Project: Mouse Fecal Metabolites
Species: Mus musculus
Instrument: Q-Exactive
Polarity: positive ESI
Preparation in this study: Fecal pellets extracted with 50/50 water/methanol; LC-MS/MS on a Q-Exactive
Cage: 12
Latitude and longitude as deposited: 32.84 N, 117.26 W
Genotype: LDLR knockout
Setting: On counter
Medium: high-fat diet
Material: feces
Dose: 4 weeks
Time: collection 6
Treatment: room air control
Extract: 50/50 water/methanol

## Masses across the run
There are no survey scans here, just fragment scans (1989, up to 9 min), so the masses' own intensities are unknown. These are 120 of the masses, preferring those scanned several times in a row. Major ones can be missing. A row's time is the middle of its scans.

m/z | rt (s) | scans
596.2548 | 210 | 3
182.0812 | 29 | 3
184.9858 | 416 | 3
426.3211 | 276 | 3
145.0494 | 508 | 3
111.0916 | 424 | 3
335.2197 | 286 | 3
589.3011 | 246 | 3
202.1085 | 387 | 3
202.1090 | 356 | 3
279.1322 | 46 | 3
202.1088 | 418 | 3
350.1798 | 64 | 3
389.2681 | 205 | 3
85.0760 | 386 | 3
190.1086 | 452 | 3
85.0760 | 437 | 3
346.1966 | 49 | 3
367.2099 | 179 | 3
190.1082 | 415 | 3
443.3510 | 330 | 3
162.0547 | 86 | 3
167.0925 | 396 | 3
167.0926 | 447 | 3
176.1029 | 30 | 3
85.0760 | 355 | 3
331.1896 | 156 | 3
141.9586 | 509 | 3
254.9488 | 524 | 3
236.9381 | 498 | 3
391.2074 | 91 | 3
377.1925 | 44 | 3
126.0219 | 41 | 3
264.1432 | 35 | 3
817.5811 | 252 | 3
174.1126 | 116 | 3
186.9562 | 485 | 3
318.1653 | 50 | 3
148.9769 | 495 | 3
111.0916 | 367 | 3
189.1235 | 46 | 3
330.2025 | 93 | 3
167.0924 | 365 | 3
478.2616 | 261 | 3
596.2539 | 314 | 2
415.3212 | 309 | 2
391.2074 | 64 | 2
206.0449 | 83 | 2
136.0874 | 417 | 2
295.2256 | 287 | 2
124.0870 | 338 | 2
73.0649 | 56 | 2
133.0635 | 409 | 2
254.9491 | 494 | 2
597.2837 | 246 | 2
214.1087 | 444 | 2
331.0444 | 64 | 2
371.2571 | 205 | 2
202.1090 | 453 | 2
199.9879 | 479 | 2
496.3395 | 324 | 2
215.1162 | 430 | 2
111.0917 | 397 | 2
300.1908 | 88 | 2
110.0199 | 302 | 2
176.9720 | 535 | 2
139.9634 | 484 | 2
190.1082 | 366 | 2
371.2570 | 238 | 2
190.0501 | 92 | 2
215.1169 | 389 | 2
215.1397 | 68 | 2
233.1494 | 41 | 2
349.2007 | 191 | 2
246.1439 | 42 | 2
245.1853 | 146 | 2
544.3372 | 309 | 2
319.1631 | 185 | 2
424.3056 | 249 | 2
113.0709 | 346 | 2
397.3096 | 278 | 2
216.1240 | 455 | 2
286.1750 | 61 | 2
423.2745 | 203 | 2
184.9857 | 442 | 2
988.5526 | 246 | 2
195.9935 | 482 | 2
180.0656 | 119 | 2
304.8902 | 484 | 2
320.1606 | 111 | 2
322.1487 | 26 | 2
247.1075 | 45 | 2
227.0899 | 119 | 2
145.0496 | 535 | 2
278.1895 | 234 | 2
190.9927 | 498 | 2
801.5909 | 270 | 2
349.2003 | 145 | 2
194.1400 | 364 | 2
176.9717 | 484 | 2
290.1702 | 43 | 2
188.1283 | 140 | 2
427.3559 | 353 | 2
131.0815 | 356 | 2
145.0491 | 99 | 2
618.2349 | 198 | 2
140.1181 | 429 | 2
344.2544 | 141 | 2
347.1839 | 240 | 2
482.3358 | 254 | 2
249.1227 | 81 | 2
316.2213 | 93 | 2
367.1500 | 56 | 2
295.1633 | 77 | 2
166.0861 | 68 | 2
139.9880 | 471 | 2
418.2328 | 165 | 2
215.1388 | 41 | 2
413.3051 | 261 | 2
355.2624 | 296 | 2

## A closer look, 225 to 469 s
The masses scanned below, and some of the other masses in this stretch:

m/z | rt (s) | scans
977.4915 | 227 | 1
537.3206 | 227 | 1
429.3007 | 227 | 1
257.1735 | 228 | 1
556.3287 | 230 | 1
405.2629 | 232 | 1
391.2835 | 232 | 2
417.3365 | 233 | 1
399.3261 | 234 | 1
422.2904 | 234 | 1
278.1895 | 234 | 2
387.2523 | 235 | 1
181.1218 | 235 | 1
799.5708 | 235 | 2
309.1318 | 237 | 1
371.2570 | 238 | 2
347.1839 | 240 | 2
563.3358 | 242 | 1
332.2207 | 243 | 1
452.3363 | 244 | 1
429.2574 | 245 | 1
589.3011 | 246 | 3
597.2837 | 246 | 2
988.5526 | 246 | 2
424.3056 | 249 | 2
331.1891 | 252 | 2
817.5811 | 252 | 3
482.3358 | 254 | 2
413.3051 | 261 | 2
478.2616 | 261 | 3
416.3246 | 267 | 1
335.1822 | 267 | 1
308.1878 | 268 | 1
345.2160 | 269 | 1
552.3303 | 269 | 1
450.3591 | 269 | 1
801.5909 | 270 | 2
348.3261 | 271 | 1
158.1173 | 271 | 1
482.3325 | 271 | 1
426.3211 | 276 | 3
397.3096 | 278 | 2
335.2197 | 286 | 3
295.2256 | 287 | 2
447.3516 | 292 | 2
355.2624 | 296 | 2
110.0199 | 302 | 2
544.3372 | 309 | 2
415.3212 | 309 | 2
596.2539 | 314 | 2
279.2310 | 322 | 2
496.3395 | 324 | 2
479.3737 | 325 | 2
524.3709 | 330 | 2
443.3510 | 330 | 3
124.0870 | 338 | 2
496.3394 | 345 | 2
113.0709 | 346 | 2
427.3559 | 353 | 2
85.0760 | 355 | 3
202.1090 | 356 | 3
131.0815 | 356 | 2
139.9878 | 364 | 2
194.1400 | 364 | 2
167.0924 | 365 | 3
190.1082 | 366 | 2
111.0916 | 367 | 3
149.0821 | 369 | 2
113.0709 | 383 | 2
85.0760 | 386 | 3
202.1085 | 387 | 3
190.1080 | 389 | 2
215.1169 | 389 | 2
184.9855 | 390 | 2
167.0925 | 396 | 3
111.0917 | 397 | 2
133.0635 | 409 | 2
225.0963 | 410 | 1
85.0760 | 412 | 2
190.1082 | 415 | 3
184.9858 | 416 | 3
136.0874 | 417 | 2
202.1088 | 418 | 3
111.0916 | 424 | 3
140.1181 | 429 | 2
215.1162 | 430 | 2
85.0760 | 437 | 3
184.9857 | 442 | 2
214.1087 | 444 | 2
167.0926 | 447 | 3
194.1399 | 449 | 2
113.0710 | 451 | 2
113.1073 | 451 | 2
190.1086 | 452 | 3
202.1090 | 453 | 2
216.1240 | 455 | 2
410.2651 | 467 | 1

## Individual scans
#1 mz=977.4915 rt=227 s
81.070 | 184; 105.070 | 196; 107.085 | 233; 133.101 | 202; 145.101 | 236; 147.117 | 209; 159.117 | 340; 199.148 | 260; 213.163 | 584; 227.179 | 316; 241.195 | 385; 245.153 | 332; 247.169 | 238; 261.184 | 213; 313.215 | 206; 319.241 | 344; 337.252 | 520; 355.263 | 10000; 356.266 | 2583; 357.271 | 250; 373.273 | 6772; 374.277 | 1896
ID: The ion is C48H81O16S2+. Likely class: Steroids and steroid derivatives.
Peak formulas, by exact mass: 213.163 = C16H21+ | 337.252 = C24H33O+ | 355.263 = C24H35O2+ | 373.273 = C24H37O3+
Possible structures for C24H40O8S [2M+H]+ (probability): Cholic acid 3-sulfate, CC(CCC(=O)O)C1CCC2C3C(O)CC4CC(OS(=O)(=O)O)CCC4(C)C3CC(O)C12C (0.13) | none of these (0.87)

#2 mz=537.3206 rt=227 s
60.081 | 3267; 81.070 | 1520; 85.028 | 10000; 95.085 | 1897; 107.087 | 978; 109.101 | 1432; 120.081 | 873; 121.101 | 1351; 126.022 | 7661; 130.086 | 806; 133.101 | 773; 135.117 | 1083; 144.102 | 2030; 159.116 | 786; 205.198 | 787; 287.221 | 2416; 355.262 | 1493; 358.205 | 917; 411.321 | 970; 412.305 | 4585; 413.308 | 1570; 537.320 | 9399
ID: C25H49N2O8S+; most likely C25H48N2O8S as [M+H]+. No structure assigned. Likely class: Fatty Acyls.
Peak formulas, by exact mass: 60.081 = C3H10N+ | 81.070 = C6H9+ | 85.028 = C4H5O2+ | 95.085 = C7H11+ | 107.087 = C8H11+ | 109.101 = C8H13+ | 120.081 = C8H10N+ | 121.101 = C9H13+ | 126.022 = C2H8NO3S+ | 130.086 = C6H12NO2+ | 133.101 = C10H13+ | 135.117 = C10H15+ | 144.102 = C7H14NO2+ | 159.116 = C12H15+ | 287.221 = C16H31O4+ | 355.262 = C24H35O2+ | 358.205 = C18H32NO4S+ | 411.321 = C23H43N2O4+ | 412.305 = C23H42NO5+ | 537.320 = C25H49N2O8S+ (precursor)
Possible structures for C25H48N2O8S [M+H]+ (probability): C[N+](C)(C)CC(CC(=O)[O-])OC(=O)CCCCCCCCCCCCCCC(=O)NCCS(=O)(=O)O (in silico) (0.21) | none of these (0.79)

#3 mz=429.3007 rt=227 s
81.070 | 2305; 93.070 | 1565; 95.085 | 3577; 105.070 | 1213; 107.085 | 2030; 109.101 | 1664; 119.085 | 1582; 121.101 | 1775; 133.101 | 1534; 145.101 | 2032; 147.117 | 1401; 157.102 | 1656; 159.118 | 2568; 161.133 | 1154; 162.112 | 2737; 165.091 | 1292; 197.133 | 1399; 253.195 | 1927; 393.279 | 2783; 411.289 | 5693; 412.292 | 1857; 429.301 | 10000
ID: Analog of 9-acetyl-17-hydroxy-10,14-dimethyl-20-oxahexacyclo[11.9.0.0<2,10>.0<4,9>.0<14, 19>.0<19,21>]docosane (CC(=O)C12CCCCC1CC1C3CC4OC45CC(O)CCC5(C)C3CCC12C); mass difference +42.0106, +C2H2O. That gives C27H40O4 ([M+H]+). The formula is firmer than the structure.
Peak formulas, by exact mass: 81.070 = C6H9+ | 93.070 = C7H9+ | 95.085 = C7H11+ | 105.070 = C8H9+ | 107.085 = C8H11+ | 109.101 = C8H13+ | 119.085 = C9H11+ | 121.101 = C9H13+ | 133.101 = C10H13+ | 145.101 = C11H13+ | 147.117 = C11H15+ | 157.102 = C12H13+ | 159.118 = C12H15+ | 161.133 = C12H17+ | 197.133 = C15H17+ | 393.279 = C27H37O2+ (2 H2O lost) | 411.289 = C27H39O3+ (H2O lost) | 429.301 = C27H41O4+ (precursor)

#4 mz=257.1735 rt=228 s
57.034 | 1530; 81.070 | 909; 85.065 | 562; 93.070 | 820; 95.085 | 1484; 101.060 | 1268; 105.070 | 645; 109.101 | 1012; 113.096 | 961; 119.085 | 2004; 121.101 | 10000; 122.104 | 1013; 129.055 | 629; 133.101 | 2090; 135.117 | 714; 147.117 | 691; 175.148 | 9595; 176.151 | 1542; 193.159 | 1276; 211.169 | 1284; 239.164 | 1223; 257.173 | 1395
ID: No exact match. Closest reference: Dodecanedioic acid, O=C(O)CCCCCCCCCCC(=O)O ([M+H]+ 231.1591), shifted by +26.0157 (+C2H2). Ion C14H25O4+, neutral C14H24O4. The link is tentative.
Peak formulas, by exact mass: 57.034 = C3H5O+ | 81.070 = C6H9+ | 85.065 = C5H9O+ | 93.070 = C7H9+ | 95.085 = C7H11+ | 101.060 = C5H9O2+ | 105.070 = C8H9+ | 109.101 = C8H13+ | 119.085 = C9H11+ | 121.101 = C9H13+ | 133.101 = C10H13+ | 135.117 = C10H15+ | 147.117 = C11H15+ | 175.148 = C13H19+ | 193.159 = C13H21O+ (CH2O2 + H2O lost) | 211.169 = C13H23O2+ (CH2O2 lost) | 239.164 = C14H23O3+ (H2O lost) | 257.173 = C14H25O4+ (precursor)

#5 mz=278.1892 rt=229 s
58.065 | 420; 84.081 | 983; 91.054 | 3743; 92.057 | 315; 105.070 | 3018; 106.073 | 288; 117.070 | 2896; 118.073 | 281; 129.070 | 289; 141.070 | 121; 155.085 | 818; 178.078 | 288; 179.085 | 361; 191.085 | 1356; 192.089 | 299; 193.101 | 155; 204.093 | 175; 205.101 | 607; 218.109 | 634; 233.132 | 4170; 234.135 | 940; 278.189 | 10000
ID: [M+H]+ of Amitriptyline (C20H23N); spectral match. CN(C)CCC=C1c2ccccc2CCc2ccccc21. Class: Dibenzocycloheptenes.
Peak formulas, by exact mass: 58.065 = C3H8N+ dimethyliminium | 84.081 = C5H10N+ | 91.054 = C7H7+ benzyl/tropylium | 105.070 = C8H9+ | 117.070 = C9H9+ | 129.070 = C10H9+ | 141.070 = C11H9+ | 155.085 = C12H11+ | 179.085 = C14H11+ (C6H13N lost) | 191.085 = C15H11+ (C5H13N lost) | 193.101 = C15H13+ (C5H11N lost) | 205.101 = C16H13+ (*C=C1c2ccccc2CCc2ccccc21) | 233.132 = C18H17+ (C2H7N lost) | 278.189 = C20H24N+ (precursor)

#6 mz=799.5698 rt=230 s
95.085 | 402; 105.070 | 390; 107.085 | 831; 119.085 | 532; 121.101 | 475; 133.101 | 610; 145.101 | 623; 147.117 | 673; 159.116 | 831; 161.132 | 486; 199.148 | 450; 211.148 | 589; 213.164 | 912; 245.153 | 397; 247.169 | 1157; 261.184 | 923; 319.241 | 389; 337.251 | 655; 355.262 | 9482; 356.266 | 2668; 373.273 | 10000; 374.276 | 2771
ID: The ion is C48H79O9+. This ion alone may not settle the call.
Peak formulas, by exact mass: 95.085 = C7H11+ | 107.085 = C8H11+ | 119.085 = C9H11+ | 121.101 = C9H13+ | 133.101 = C10H13+ | 145.101 = C11H13+ | 147.117 = C11H15+ | 159.116 = C12H15+ | 161.132 = C12H17+ | 199.148 = C15H19+ | 211.148 = C16H19+ | 213.164 = C16H21+ | 247.169 = C16H23O2+ | 261.184 = C17H25O2+ | 337.251 = C24H33O+ | 355.262 = C24H35O2+ | 373.273 = C24H37O3+

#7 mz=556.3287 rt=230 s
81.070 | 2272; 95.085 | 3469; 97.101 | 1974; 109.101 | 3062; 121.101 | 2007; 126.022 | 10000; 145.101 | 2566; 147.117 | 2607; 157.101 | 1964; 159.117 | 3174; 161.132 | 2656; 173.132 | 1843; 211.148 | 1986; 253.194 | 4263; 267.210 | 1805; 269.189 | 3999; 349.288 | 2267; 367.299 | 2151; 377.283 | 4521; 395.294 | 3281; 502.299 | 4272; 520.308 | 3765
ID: C29H50NO7S+; most likely C29H49NO7S as [M+H]+. No structure assigned. Likely class: Steroids and steroid derivatives.
Peak formulas, by exact mass: 81.070 = C6H9+ | 95.085 = C7H11+ | 97.101 = C7H13+ | 109.101 = C8H13+ | 121.101 = C9H13+ | 126.022 = C2H8NO3S+ | 145.101 = C11H13+ | 147.117 = C11H15+ | 157.101 = C12H13+ | 159.117 = C12H15+ | 161.132 = C12H17+ | 173.132 = C13H17+ | 211.148 = C16H19+ | 253.194 = C19H25+ | 267.210 = C20H27+ | 269.189 = C19H25O+ | 349.288 = C26H37+ | 367.299 = C26H39O+ | 377.283 = C27H37O+ | 395.294 = C27H39O2+ | 502.299 = C29H44NO4S+ (3 H2O lost) | 520.308 = C29H46NO5S+ (2 H2O lost)

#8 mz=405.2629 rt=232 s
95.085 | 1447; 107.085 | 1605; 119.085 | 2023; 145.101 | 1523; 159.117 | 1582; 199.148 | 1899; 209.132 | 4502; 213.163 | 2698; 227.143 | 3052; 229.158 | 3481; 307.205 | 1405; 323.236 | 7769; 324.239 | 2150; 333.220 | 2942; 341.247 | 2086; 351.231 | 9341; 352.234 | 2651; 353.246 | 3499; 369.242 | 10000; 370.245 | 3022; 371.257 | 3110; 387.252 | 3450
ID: The ion is C24H37O5+. Likely class: Steroids and steroid derivatives.
Peak formulas, by exact mass: 95.085 = C7H11+ | 107.085 = C8H11+ | 119.085 = C9H11+ | 145.101 = C11H13+ | 159.117 = C12H15+ | 199.148 = C15H19+ | 209.132 = C16H17+ | 213.163 = C16H21+ | 227.143 = C16H19O+ | 229.158 = C16H21O+ | 307.205 = C22H27O+ | 323.236 = C23H31O+ | 333.220 = C24H29O+ | 341.247 = C23H33O2+ (CH2O2 + H2O lost) | 351.231 = C24H31O2+ (3 H2O lost) | 369.242 = C24H33O3+ (2 H2O lost) | 387.252 = C24H35O4+ (H2O lost)

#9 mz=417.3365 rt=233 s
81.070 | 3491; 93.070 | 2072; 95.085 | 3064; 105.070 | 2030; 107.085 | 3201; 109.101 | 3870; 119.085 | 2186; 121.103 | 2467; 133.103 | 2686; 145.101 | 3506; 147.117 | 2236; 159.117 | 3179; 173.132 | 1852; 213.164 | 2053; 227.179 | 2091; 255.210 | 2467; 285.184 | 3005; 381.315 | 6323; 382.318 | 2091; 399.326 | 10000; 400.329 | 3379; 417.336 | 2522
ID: The ion is C27H45O3+. Likely class: Steroids and steroid derivatives.
Peak formulas, by exact mass: 81.070 = C6H9+ | 93.070 = C7H9+ | 95.085 = C7H11+ | 105.070 = C8H9+ | 107.085 = C8H11+ | 109.101 = C8H13+ | 119.085 = C9H11+ | 145.101 = C11H13+ | 147.117 = C11H15+ | 159.117 = C12H15+ | 173.132 = C13H17+ | 213.164 = C16H21+ | 227.179 = C17H23+ | 255.210 = C19H27+ | 381.315 = C27H41O+ (2 H2O lost) | 399.326 = C27H43O2+ (H2O lost) | 417.336 = C27H45O3+ (precursor)

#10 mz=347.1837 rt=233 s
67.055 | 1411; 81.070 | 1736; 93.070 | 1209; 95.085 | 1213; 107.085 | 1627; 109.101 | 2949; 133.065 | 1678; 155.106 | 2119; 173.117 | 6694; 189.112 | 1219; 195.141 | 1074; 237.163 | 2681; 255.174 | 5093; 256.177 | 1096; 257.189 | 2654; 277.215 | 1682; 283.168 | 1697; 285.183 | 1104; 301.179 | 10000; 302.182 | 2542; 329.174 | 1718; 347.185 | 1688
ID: C20H27O5+; most likely C20H26O5 as [M+H]+. No structure assigned.
Peak formulas, by exact mass: 67.055 = C5H7+ | 81.070 = C6H9+ | 93.070 = C7H9+ | 95.085 = C7H11+ | 107.085 = C8H11+ | 109.101 = C8H13+ | 133.065 = C9H9O+ | 155.106 = C9H15O2+ | 173.117 = C9H17O3+ | 189.112 = C9H17O4+ | 237.163 = C18H21+ | 255.174 = C18H23O+ (C2H4O4 lost) | 257.189 = C18H25O+ (C2H2O4 lost) | 283.168 = C19H23O2+ (CH2O2 + H2O lost) | 285.183 = C19H25O2+ (CH2O3 lost) | 301.179 = C19H25O3+ (CH2O2 lost) | 329.174 = C20H25O4+ (H2O lost) | 347.185 = C20H27O5+ (precursor)

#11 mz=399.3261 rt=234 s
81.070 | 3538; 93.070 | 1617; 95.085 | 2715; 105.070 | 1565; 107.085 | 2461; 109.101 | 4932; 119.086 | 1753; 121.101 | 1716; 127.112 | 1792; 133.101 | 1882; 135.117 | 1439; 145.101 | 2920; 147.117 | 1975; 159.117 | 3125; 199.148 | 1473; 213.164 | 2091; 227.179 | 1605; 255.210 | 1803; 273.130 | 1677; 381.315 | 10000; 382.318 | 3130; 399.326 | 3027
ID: The ion is C27H43O2+. Likely class: Steroids and steroid derivatives.
Peak formulas, by exact mass: 81.070 = C6H9+ | 93.070 = C7H9+ | 95.085 = C7H11+ | 105.070 = C8H9+ | 107.085 = C8H11+ | 109.101 = C8H13+ | 119.086 = C9H11+ | 121.101 = C9H13+ | 127.112 = C8H15O+ | 133.101 = C10H13+ | 135.117 = C10H15+ | 145.101 = C11H13+ | 147.117 = C11H15+ | 159.117 = C12H15+ | 199.148 = C15H19+ | 213.164 = C16H21+ | 227.179 = C17H23+ | 255.210 = C19H27+ | 381.315 = C27H41O+ (H2O lost) | 399.326 = C27H43O2+ (precursor)

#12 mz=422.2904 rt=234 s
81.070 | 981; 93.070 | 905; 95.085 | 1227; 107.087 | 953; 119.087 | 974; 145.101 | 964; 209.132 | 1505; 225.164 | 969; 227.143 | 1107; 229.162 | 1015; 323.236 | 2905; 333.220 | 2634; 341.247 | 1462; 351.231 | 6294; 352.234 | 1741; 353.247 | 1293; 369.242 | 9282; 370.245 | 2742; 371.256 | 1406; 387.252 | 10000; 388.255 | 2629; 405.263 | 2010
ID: [M+NH4]+ of C24H36O5; a weak lead is 3a-7,12-diketo-cholanic-acid, CC(CCC(=O)O)C1CCC2C3C(=O)CC4CC(O)CCC4(C)C3CC(=O)C12C or something close to it. Likely class: Steroids and steroid derivatives.
Peak formulas, by exact mass: 81.070 = C6H9+ | 93.070 = C7H9+ | 95.085 = C7H11+ | 107.087 = C8H11+ | 145.101 = C11H13+ | 209.132 = C16H17+ | 225.164 = C17H21+ | 227.143 = C16H19O+ | 323.236 = C23H31O+ | 333.220 = C24H29O+ | 341.247 = C23H33O2+ | 351.231 = C24H31O2+ | 369.242 = C24H33O3+ (2 H2O + NH3 lost) | 387.252 = C24H35O4+ (H2O + NH3 lost) | 405.263 = C24H37O5+ (NH3 lost)
Possible structures for C24H36O5 [M+NH4]+ (probability): 3a-7,12-diketo-cholanic-acid, CC(CCC(=O)O)C1CCC2C3C(=O)CC4CC(O)CCC4(C)C3CC(=O)C12C (0.34) | 3alpha-Hydroxy-1,7-dioxo-5beta-cholan-24-oic Acid, CC(CCC(=O)O)C1CCC2C3C(=O)CC4CC(O)CC(=O)C4(C)C3CCC12C (0.05) | CC(CCC(=O)O)C1CCC2C3CC(=O)C4CC(=O)CCC4(C)C3CC(O)C12C (0.03) | none of these (0.58)

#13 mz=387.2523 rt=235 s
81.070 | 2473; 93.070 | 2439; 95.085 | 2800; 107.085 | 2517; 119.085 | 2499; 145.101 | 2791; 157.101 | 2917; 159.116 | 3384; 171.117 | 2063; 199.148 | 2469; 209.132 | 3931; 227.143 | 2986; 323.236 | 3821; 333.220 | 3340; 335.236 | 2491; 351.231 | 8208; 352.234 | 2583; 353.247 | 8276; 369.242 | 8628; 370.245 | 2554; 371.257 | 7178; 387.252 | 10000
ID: Comes out with scan 12, and the two masses fit one molecule, C24H36O5, as [M+NH4]+ there and [M+H-H2O]+ here. The ion is then C24H35O4+.
Peak formulas, by exact mass: 81.070 = C6H9+ | 93.070 = C7H9+ | 95.085 = C7H11+ | 107.085 = C8H11+ | 119.085 = C9H11+ | 145.101 = C11H13+ | 157.101 = C12H13+ | 159.116 = C12H15+ | 171.117 = C13H15+ | 199.148 = C15H19+ | 209.132 = C16H17+ | 227.143 = C16H19O+ | 323.236 = C23H31O+ (CH2O2 + H2O lost) | 333.220 = C24H29O+ (3 H2O lost) | 351.231 = C24H31O2+ (2 H2O lost) | 369.242 = C24H33O3+ (H2O lost) | 387.252 = C24H35O4+ (precursor)

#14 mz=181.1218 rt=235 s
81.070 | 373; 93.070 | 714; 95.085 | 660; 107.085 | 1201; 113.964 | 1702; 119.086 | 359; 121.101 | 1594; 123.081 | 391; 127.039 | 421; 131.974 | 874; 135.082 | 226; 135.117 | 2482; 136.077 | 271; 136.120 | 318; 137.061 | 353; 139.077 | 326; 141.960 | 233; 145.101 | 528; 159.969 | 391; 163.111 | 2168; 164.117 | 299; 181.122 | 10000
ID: The ion is C11H17O2+. Likely class: Benzofurans.
Peak formulas, by exact mass: 81.070 = C6H9+ | 93.070 = C7H9+ (C4H8O2 lost) | 95.085 = C7H11+ (C4H6O2 lost) | 107.085 = C8H11+ (C3H6O2 lost) | 119.086 = C9H11+ (C2H6O2 lost) | 121.101 = C9H13+ (C2H4O2 lost) | 123.081 = C8H11O+ (C3H6O lost) | 135.082 = C9H11O+ (C2H6O lost) | 135.117 = C10H15+ (CH2O2 lost) | 145.101 = C11H13+ (2 H2O lost) | 163.111 = C11H15O+ (H2O lost) | 181.122 = C11H17O2+ (precursor)

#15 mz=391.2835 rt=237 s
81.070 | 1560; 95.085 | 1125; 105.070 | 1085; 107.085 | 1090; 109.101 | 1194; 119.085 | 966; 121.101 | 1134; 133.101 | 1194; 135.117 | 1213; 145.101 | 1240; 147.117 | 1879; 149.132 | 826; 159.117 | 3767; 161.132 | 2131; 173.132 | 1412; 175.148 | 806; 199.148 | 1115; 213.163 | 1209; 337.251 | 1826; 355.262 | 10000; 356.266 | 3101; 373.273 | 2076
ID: C24H39O4+; most likely C24H38O4 as [M+H]+. No structure assigned. Likely class: Steroids and steroid derivatives.
Peak formulas, by exact mass: 81.070 = C6H9+ | 95.085 = C7H11+ | 105.070 = C8H9+ | 107.085 = C8H11+ | 109.101 = C8H13+ | 119.085 = C9H11+ | 121.101 = C9H13+ | 133.101 = C10H13+ | 135.117 = C10H15+ | 145.101 = C11H13+ | 147.117 = C11H15+ | 149.132 = C11H17+ | 159.117 = C12H15+ | 161.132 = C12H17+ | 173.132 = C13H17+ | 175.148 = C13H19+ | 199.148 = C15H19+ | 213.163 = C16H21+ | 337.251 = C24H33O+ (3 H2O lost) | 355.262 = C24H35O2+ (2 H2O lost) | 373.273 = C24H37O3+ (H2O lost)
Possible structures for C24H38O4 [M+H]+ (probability): 3beta,6beta-Dihydroxychol-4-en-24-oic Acid, CC(CCC(=O)O)C1CCC2C3CC(O)C4=CC(O)CCC4(C)C3CCC12C (0.06) | 3beta,7beta-Dihydroxychol-5-en-24-oic Acid, CC(CCC(=O)O)C1CCC2C3C(O)C=C4CC(O)CCC4(C)C3CCC12C (0.06) | none of these (0.88)

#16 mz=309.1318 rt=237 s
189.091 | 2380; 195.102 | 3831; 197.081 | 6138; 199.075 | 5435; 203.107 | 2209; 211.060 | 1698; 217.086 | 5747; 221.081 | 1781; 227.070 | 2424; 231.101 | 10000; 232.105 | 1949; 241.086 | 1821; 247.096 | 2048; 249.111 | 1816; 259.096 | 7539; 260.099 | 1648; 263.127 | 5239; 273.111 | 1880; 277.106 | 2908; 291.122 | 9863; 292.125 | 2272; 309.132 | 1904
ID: C16H21O6+; most likely C16H20O6 as [M+H]+. No structure assigned. Likely class: Prenol lipids.
Peak formulas, by exact mass: 189.091 = C12H13O2+ | 195.102 = C11H15O3+ | 197.081 = C10H13O4+ | 199.075 = C13H11O2+ | 203.107 = C13H15O2+ | 211.060 = C10H11O5+ (C6H10O lost) | 217.086 = C13H13O3+ (C3H8O3 lost) | 221.081 = C12H13O4+ (C4H8O2 lost) | 227.070 = C14H11O3+ | 231.101 = C14H15O3+ (C2H6O3 lost) | 241.086 = C15H13O3+ | 247.096 = C14H15O4+ (C2H6O2 lost) | 249.111 = C14H17O4+ (C2H4O2 lost) | 259.096 = C15H15O4+ | 263.127 = C15H19O4+ (CH2O2 lost) | 273.111 = C16H17O4+ (2 H2O lost) | 277.106 = C15H17O5+ (CH4O lost) | 291.122 = C16H19O5+ (H2O lost) | 309.132 = C16H21O6+ (precursor)

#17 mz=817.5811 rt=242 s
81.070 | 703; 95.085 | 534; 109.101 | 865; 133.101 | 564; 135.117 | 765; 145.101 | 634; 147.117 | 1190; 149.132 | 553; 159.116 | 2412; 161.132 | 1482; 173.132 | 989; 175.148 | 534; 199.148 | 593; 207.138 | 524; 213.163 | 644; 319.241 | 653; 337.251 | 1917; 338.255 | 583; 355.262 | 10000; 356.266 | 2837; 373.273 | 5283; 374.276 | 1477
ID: The ion is C48H81O10+. Likely class: Steroids and steroid derivatives.
Peak formulas, by exact mass: 81.070 = C6H9+ | 95.085 = C7H11+ | 109.101 = C8H13+ | 133.101 = C10H13+ | 135.117 = C10H15+ | 145.101 = C11H13+ | 147.117 = C11H15+ | 149.132 = C11H17+ | 159.116 = C12H15+ | 161.132 = C12H17+ | 173.132 = C13H17+ | 175.148 = C13H19+ | 199.148 = C15H19+ | 207.138 = C13H19O2+ | 213.163 = C16H21+ | 319.241 = C24H31+ | 337.251 = C24H33O+ | 355.262 = C24H35O2+ | 373.273 = C24H37O3+

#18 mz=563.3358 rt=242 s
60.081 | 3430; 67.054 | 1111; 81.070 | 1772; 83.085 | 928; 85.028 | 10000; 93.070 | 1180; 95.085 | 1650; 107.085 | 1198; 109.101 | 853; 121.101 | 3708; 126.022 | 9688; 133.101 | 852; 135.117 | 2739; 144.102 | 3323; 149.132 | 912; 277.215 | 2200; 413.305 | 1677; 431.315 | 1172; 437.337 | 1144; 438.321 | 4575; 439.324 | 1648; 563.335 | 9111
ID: C27H51N2O8S+; most likely C27H50N2O8S as [M+H]+. No structure assigned.
Peak formulas, by exact mass: 60.081 = C3H10N+ | 67.054 = C5H7+ | 81.070 = C6H9+ | 83.085 = C6H11+ | 85.028 = C4H5O2+ | 93.070 = C7H9+ | 95.085 = C7H11+ | 107.085 = C8H11+ | 109.101 = C8H13+ | 121.101 = C9H13+ | 126.022 = C2H8NO3S+ | 133.101 = C10H13+ | 135.117 = C10H15+ | 144.102 = C7H14NO2+ | 149.132 = C11H17+ | 277.215 = C18H29O2+ | 413.305 = C24H45O3S+ | 431.315 = C24H47O4S+ | 563.335 = C27H51N2O8S+ (precursor)
Possible structures for C27H50N2O8S [M+H]+ (probability): C[N+](C)(C)CC(CC(=O)[O-])OC(=O)CCCCCCCC=CCCCCCCCC(=O)NCCS(=O)(=O)O (in silico) (0.19) | none of these (0.81)

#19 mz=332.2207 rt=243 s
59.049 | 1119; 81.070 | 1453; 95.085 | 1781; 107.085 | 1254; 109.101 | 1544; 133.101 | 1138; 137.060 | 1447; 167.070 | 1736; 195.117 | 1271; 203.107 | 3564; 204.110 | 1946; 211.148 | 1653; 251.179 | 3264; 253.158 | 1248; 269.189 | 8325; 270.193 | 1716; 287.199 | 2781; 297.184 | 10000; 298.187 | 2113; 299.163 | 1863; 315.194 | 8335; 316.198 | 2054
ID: C20H30NO3+; most likely C20H26O3 as [M+NH4]+. No structure assigned.
Peak formulas, by exact mass: 59.049 = C3H7O+ | 81.070 = C6H9+ | 95.085 = C7H11+ | 107.085 = C8H11+ | 109.101 = C8H13+ | 133.101 = C10H13+ | 137.060 = C8H9O2+ | 167.070 = C9H11O3+ | 203.107 = C13H15O2+ | 211.148 = C16H19+ | 251.179 = C19H23+ | 253.158 = C18H21O+ | 269.189 = C19H25O+ (CH5NO2 lost) | 287.199 = C19H27O2+ (CH3NO lost) | 297.184 = C20H25O2+ (H2O + NH3 lost) | 315.194 = C20H27O3+ (NH3 lost)

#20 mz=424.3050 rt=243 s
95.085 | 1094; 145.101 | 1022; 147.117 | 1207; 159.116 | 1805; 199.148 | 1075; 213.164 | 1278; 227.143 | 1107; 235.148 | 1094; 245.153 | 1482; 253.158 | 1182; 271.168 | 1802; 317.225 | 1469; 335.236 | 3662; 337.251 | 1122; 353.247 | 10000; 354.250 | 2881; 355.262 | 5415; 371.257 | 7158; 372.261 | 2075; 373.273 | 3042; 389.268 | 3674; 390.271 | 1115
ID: C24H42NO5+; most likely C24H38O5 as [M+NH4]+. No structure assigned. Likely class: Steroids and steroid derivatives.
Peak formulas, by exact mass: 95.085 = C7H11+ | 145.101 = C11H13+ | 147.117 = C11H15+ | 159.116 = C12H15+ | 199.148 = C15H19+ | 213.164 = C16H21+ | 227.143 = C16H19O+ | 335.236 = C24H31O+ | 353.247 = C24H33O2+ | 371.257 = C24H35O3+ (2 H2O + NH3 lost) | 389.268 = C24H37O4+ (H2O + NH3 lost)
Possible structures for C24H38O5 [M+NH4]+ (probability): 3-alpha-7-beta-12-keto, CC(CCC(=O)O)C1CCC2C3C(O)CC4CC(O)CCC4(C)C3CC(=O)C12C (0.23) | 7-Ketodeoxycholic acid, CC(CCC(=O)O)C1CCC2C3C(=O)CC4CC(O)CCC4(C)C3CC(O)C12C (0.07) | 3-Dehydrocholic acid, CC(CCC(=O)O)C1CCC2C3C(O)CC4CC(=O)CCC4(C)C3CC(O)C12C (0.04) | none of these (0.66)

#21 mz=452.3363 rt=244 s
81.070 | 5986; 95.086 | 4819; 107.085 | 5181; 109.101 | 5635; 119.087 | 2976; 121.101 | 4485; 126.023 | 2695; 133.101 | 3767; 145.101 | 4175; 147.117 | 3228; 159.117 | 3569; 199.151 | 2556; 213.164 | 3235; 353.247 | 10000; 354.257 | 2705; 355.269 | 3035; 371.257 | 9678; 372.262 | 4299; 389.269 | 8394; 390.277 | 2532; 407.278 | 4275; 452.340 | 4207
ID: The ion is C26H46NO5+.
Peak formulas, by exact mass: 81.070 = C6H9+ | 95.086 = C7H11+ | 107.085 = C8H11+ | 109.101 = C8H13+ | 121.101 = C9H13+ | 133.101 = C10H13+ | 145.101 = C11H13+ | 147.117 = C11H15+ | 159.117 = C12H15+ | 213.164 = C16H21+ | 353.247 = C24H33O2+ | 371.257 = C24H35O3+ | 389.269 = C24H37O4+ | 407.278 = C24H39O5+ (C2H7N lost) | 452.340 = C26H46NO5+ (precursor)

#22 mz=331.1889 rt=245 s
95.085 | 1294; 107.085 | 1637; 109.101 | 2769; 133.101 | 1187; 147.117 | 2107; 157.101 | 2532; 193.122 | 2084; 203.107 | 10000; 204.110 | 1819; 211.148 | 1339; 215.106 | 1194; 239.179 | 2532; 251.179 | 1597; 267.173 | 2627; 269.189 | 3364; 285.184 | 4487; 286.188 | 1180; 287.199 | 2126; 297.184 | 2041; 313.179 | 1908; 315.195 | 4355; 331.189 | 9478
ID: C20H27O4+; most likely C20H26O4 as [M+H]+. No structure assigned.
Peak formulas, by exact mass: 95.085 = C7H11+ | 107.085 = C8H11+ | 109.101 = C8H13+ | 133.101 = C10H13+ | 147.117 = C11H15+ | 157.101 = C12H13+ | 193.122 = C12H17O2+ | 203.107 = C13H15O2+ | 211.148 = C16H19+ | 215.106 = C14H15O2+ | 239.179 = C18H23+ (C2H4O4 lost) | 251.179 = C19H23+ (CH4O4 lost) | 267.173 = C19H23O+ (CH2O2 + H2O lost) | 269.189 = C19H25O+ (CH2O3 lost) | 285.184 = C19H25O2+ (CH2O2 lost) | 287.199 = C19H27O2+ (CO2 lost) | 313.179 = C20H25O3+ (H2O lost) | 331.189 = C20H27O4+ (precursor)
Possible structures for C20H26O4 [M+H]+ (probability): CC(C(=O)O)c1ccc2c(c1)CCC1C(C)(C(=O)O)CCCC21C (0.11) | 15-Hydroxy-7-oxodehydroabietic acid, CC(C)(O)c1ccc2c(c1)C(=O)CC1C(C)(C(=O)O)CCCC21C (0.06) | none of these (0.83)

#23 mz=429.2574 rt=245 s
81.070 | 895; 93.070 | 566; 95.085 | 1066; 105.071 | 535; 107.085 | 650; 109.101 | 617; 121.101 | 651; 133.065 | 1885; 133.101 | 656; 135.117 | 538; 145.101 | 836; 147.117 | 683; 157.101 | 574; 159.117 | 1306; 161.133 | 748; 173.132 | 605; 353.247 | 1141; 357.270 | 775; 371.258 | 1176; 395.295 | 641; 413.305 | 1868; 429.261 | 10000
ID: C24H38NaO5+; most likely C24H38O5 as [M+Na]+. No structure assigned. Likely class: Steroids and steroid derivatives.
Peak formulas, by exact mass: 81.070 = C6H9+ | 93.070 = C7H9+ | 95.085 = C7H11+ | 105.071 = C8H9+ | 107.085 = C8H11+ | 109.101 = C8H13+ | 121.101 = C9H13+ | 133.065 = C9H9O+ | 133.101 = C10H13+ | 135.117 = C10H15+ | 145.101 = C11H13+ | 147.117 = C11H15+ | 157.101 = C12H13+ | 159.117 = C12H15+ | 161.133 = C12H17+ | 173.132 = C13H17+ | 429.261 = C24H38NaO5+ (precursor)
Possible structures for C24H38O5 [M+Na]+ (probability): 3alpha,6beta,7beta-Trihydroxy-5beta-chol-22-en-24-oic Acid, CC(C=CC(=O)O)C1CCC2C3C(O)C(O)C4CC(O)CCC4(C)C3CCC12C (0.09) | 7-Ketodeoxycholic acid, CC(CCC(=O)O)C1CCC2C3C(=O)CC4CC(O)CCC4(C)C3CC(O)C12C (0.09) | none of these (0.82)

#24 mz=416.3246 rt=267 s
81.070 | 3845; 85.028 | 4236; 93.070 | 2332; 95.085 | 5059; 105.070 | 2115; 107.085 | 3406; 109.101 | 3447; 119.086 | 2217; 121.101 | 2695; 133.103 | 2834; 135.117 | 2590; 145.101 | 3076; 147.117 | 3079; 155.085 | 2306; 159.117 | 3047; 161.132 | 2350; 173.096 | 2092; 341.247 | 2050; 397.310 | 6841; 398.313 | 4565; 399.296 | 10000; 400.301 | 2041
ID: C27H43O3+; most likely C27H46O5 as [M+H-2H2O]+. No structure assigned. The selected precursor is its M+1 isotope peak.

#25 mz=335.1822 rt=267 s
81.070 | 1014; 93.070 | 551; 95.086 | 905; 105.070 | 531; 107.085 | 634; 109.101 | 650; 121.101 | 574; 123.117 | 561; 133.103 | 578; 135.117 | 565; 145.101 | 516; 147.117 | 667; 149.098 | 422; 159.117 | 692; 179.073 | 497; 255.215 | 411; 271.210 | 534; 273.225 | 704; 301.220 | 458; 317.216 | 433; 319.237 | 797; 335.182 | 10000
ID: The ion is C17H28NaO5+. This ion alone may not settle the call.

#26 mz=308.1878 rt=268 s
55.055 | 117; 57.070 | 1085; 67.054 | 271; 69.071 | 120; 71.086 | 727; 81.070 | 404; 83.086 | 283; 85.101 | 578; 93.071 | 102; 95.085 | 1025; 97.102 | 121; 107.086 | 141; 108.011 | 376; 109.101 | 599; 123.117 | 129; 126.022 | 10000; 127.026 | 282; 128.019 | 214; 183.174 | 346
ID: C14H30NO4S+; most likely C14H29NO4S as [M+H]+. No structure assigned. Likely class: Fatty Acyls.
Peak formulas, by exact mass: 57.070 = C4H9+ | 71.086 = C5H11+ | 81.070 = C6H9+ | 85.101 = C6H13+ | 95.085 = C7H11+ | 109.101 = C8H13+ | 126.022 = C2H8NO3S+
Possible structures for C14H29NO4S [M+H]+ (probability): Tau-C12:0, CCCCCCCCCCCC(=O)NCCS(=O)(=O)O (0.20) | none of these (0.80)

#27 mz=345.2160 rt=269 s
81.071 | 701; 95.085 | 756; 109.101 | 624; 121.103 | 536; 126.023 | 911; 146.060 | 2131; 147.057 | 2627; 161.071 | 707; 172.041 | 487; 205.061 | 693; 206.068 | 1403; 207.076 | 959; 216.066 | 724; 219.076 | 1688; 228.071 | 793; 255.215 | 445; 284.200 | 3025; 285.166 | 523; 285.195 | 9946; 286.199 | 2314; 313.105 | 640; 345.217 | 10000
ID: C20H29N2O3+; most likely C20H28N2O3 as [M+H]+. No structure assigned.
Peak formulas, by exact mass: 81.071 = C6H9+ | 95.085 = C7H11+ | 109.101 = C8H13+ | 146.060 = C9H8NO+ | 161.071 = C9H9N2O+ | 205.061 = C10H9N2O3+ | 207.076 = C10H11N2O3+ | 216.066 = C12H10NO3+ | 219.076 = C11H11N2O3+ | 284.200 = C19H26NO+ (CH3NO2 lost) | 285.195 = C18H25N2O+ (C2H4O2 lost) | 345.217 = C20H29N2O3+ (precursor)

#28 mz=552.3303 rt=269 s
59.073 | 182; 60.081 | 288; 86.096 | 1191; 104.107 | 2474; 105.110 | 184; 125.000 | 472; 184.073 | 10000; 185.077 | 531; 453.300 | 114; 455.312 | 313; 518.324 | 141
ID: A weak lead: LPC 18:2;O2, C26H50NO9P, [M+H]+.
Peak formulas, by exact mass: 86.096 = C5H12N+ | 104.107 = C5H14NO+ | 125.000 = C2H6O4P+ | 184.073 = C5H15NO4P+

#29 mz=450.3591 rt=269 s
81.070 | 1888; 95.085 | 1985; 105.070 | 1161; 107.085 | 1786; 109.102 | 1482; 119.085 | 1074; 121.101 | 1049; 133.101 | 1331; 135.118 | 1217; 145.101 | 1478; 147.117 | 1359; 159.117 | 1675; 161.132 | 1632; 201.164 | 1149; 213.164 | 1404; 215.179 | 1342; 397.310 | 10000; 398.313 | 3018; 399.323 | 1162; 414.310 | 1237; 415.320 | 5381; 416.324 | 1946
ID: C27H48NO4+; most likely C27H44O4 as [M+NH4]+. No structure assigned. Likely class: Steroids and steroid derivatives.
Peak formulas, by exact mass: 81.070 = C6H9+ | 95.085 = C7H11+ | 105.070 = C8H9+ | 107.085 = C8H11+ | 109.102 = C8H13+ | 119.085 = C9H11+ | 121.101 = C9H13+ | 133.101 = C10H13+ | 145.101 = C11H13+ | 147.117 = C11H15+ | 159.117 = C12H15+ | 161.132 = C12H17+ | 201.164 = C15H21+ | 213.164 = C16H21+ | 215.179 = C16H23+ | 397.310 = C27H41O2+ (2 H2O + NH3 lost) | 415.320 = C27H43O3+ (H2O + NH3 lost)
Possible structures for C27H44O4 [M+NH4]+ (probability): 3beta,7alpha-Dihydroxy-5-cholestenoate, CC(CCCC(C)C1CCC2C3C(O)C=C4CC(O)CCC4(C)C3CCC12C)C(=O)O (0.17) | CC(CCCC(C)C1CCC2C3=CCC4CC(O)CCC4(C)C3CC(O)C21C)C(=O)O (in silico) (0.03) | none of these (0.80)

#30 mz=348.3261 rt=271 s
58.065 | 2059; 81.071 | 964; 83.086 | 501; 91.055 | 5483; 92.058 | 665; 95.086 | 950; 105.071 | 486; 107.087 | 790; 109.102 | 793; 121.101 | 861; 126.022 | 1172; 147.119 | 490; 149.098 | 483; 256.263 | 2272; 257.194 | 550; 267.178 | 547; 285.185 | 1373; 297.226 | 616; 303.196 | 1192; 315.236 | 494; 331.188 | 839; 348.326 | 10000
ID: C23H42NO+; most likely C23H42NO as [M]+. No structure assigned. Likely class: Benzene and substituted derivatives.
Peak formulas, by exact mass: 58.065 = C3H8N+ | 81.071 = C6H9+ | 83.086 = C6H11+ | 91.055 = C7H7+ | 95.086 = C7H11+ | 105.071 = C8H9+ | 107.087 = C8H11+ | 109.102 = C8H13+ | 121.101 = C9H13+ | 256.263 = C16H34NO+ (C7H8 lost) | 348.326 = C23H42NO+ (precursor)
Possible structures for C23H42NO [M]+ (probability): C[N+](C)(CCCCCCCCCCCCCCO)Cc1ccccc1 (in silico) (0.17) | none of these (0.83)

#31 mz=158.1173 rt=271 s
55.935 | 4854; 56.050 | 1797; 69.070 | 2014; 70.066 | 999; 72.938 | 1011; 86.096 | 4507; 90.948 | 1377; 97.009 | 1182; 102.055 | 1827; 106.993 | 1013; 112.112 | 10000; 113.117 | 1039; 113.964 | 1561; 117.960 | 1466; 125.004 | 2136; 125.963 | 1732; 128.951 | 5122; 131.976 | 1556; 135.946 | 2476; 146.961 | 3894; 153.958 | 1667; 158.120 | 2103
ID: C8H16NO2+; most likely C8H15NO2 as [M+H]+. No structure assigned. Some main peaks are unassigned, so the spectrum may be mixed.

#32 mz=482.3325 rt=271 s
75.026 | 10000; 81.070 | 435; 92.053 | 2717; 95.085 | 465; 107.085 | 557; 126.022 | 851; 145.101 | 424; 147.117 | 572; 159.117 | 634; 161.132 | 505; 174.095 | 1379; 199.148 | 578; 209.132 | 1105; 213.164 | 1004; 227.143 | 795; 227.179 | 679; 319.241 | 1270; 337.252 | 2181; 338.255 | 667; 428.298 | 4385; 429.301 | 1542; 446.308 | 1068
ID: Tentatively CSCCNC(=O)CCC(C)C1CCC2C3C(O)C(O)C4CC(O)CCC4(C)C3CCC12C (C27H47NO4S, [M+H]+). Likely class: Steroids and steroid derivatives.
Peak formulas, by exact mass: 75.026 = C3H7S+ | 81.070 = C6H9+ | 92.053 = C3H10NS+ | 95.085 = C7H11+ | 107.085 = C8H11+ | 126.022 = C2H8NO3S+ | 145.101 = C11H13+ | 147.117 = C11H15+ | 159.117 = C12H15+ | 161.132 = C12H17+ | 174.095 = C8H16NOS+ | 199.148 = C15H19+ | 209.132 = C16H17+ | 213.164 = C16H21+ | 227.143 = C16H19O+ | 227.179 = C17H23+ | 319.241 = C24H31+ | 337.252 = C24H33O+ | 428.298 = C27H42NOS+ (3 H2O lost) | 446.308 = C27H44NO2S+ (2 H2O lost)
Possible structures for C27H47NO4S [M+H]+ (probability): CSCCNC(=O)CCC(C)C1CCC2C3C(O)C(O)C4CC(O)CCC4(C)C3CCC12C (0.55) | CSCCNC(=O)CCC(C)C1CCC2C3C(O)CC4CC(O)CCC4(C)C3CC(O)C12C (0.17) | none of these (0.28)

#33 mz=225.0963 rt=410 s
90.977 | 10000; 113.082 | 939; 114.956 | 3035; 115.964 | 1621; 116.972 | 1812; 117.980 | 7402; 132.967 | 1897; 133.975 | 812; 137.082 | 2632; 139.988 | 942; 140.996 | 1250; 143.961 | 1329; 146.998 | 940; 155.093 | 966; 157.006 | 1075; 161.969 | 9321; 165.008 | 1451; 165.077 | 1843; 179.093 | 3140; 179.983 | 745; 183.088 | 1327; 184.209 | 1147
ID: Ion formula probably C9H13N4O3+. The call may need more than this one scan. Some main peaks are unassigned, so the spectrum may be mixed.

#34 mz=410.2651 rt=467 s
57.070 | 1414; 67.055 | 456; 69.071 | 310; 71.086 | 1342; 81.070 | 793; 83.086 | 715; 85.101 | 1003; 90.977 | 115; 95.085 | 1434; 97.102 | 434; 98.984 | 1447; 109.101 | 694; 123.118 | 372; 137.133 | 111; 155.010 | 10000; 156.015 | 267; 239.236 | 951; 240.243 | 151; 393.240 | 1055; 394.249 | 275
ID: Likely CPA(16:0/0:0), CCCCCCCCCCCCCCCC(=O)OCC1COP(=O)(O)O1 or a close isomer (C19H37O6P, [M+NH4]+). Likely class: Glycerophospholipids.
Peak formulas, by exact mass: 57.070 = C4H9+ | 67.055 = C5H7+ | 71.086 = C5H11+ | 81.070 = C6H9+ | 83.086 = C6H11+ | 85.101 = C6H13+ | 95.085 = C7H11+ | 97.102 = C7H13+ | 98.984 = H4O4P+ | 109.101 = C8H13+ | 155.010 = C3H8O5P+ | 239.236 = C16H31O+ | 393.240 = C19H38O6P+ (NH3 lost)

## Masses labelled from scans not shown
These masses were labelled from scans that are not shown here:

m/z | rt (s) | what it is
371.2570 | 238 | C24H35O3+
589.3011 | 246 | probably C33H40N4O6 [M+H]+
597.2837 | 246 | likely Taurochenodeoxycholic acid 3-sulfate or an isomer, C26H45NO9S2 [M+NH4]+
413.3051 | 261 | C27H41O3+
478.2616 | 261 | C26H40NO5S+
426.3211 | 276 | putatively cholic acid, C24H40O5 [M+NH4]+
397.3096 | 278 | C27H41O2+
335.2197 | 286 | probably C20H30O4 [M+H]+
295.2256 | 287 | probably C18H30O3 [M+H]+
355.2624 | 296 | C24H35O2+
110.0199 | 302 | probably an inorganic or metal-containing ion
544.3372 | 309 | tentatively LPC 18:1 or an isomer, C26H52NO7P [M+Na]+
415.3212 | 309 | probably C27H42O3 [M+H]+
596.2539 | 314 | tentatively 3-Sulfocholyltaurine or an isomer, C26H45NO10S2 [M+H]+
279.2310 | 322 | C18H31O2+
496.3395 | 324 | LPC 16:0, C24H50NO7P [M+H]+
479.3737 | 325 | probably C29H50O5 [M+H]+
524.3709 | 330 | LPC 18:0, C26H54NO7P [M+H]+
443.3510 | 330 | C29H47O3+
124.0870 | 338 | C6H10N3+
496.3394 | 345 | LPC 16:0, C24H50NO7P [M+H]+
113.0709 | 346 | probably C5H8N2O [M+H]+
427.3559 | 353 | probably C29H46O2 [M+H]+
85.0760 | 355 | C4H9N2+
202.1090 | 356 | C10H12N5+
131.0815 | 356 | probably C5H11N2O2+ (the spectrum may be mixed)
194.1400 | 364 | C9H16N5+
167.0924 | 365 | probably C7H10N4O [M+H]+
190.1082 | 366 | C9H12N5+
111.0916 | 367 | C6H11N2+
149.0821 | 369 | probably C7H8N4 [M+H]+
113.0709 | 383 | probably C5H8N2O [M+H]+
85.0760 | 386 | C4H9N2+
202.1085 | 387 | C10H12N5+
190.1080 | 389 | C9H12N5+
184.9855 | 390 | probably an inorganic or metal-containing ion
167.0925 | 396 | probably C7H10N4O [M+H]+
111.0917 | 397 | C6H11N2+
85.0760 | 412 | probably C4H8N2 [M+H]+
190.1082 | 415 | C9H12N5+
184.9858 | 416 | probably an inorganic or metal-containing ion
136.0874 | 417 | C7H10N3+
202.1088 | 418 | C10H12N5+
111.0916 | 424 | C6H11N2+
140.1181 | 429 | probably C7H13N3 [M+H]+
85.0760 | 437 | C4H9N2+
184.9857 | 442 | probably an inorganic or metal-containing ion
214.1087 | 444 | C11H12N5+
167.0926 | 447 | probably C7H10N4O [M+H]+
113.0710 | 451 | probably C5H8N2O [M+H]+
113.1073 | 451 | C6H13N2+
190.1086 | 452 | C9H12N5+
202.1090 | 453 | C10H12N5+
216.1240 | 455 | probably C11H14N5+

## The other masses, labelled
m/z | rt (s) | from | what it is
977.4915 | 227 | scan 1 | C48H81O16S2+
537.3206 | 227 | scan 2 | probably C25H48N2O8S [M+H]+
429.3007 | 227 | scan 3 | probably C27H40O4 [M+H]+
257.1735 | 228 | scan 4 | probably C14H24O4 [M+H]+
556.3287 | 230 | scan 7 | probably C29H49NO7S [M+H]+
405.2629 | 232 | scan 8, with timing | probably [M+H]+ of the molecule that gives 422.2904 (tentatively 3a-7,12-diketo-cholanic-acid or an isomer)
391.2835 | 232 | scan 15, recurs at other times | probably C24H38O4 [M+H]+ (perhaps background, or a peak's tail)
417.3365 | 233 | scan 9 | C27H45O3+
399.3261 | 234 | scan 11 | C27H43O2+
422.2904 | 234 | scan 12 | tentatively 3a-7,12-diketo-cholanic-acid or an isomer, C24H36O5 [M+NH4]+
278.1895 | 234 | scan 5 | putatively Amitriptyline, C20H23N [M+H]+
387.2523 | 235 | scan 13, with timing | probably [M+H-H2O]+ of the molecule that gives 422.2904 (tentatively 3a-7,12-diketo-cholanic-acid or an isomer)
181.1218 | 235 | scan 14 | C11H17O2+
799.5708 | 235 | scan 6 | probably C48H79O9+
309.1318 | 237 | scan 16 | probably C16H20O6 [M+H]+
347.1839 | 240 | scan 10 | probably C20H26O5 [M+H]+
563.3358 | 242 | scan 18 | probably C27H50N2O8S [M+H]+
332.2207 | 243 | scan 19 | probably C20H26O3 [M+NH4]+
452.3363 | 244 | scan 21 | C26H46NO5+
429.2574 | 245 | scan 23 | probably C24H38O5 [M+Na]+
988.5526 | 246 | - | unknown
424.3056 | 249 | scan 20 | probably C24H38O5 [M+NH4]+
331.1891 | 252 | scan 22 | probably C20H26O4 [M+H]+
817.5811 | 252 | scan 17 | C48H81O10+
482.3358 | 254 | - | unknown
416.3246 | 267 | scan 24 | perhaps an isotope peak of C27H43O3+
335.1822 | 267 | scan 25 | probably C17H28NaO5+
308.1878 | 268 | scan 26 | probably C14H29NO4S [M+H]+
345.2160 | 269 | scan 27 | probably C20H28N2O3 [M+H]+
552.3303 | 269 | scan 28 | tentatively LPC 18:2;O2, C26H50NO9P [M+H]+
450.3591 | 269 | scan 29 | probably C27H44O4 [M+NH4]+
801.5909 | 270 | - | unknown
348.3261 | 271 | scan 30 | probably C23H42NO [M]+
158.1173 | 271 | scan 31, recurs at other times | probably C8H15NO2 [M+H]+ (the spectrum may be mixed) (perhaps background, or a peak's tail)
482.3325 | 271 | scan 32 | tentatively CSCCNC(=O)CCC(C)C1CCC2C3C(O)C(O)C4CC(O)CCC4(C)C3CCC12C, C27H47NO4S [M+H]+
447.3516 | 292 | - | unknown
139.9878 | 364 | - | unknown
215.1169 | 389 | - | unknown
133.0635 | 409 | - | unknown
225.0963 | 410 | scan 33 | tentatively C9H13N4O3+ (the spectrum may be mixed)
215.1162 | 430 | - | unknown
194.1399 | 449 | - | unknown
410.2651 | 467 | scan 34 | likely CPA(16:0/0:0) or an isomer, C19H37O6P [M+NH4]+

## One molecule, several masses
- At 234 s, 3 masses probably come from one molecule, tentatively 3a-7,12-diketo-cholanic-acid or an isomer (C24H36O5): 422.2904 [M+NH4]+, 405.2629 [M+H]+ and 387.2523 [M+H-H2O]+.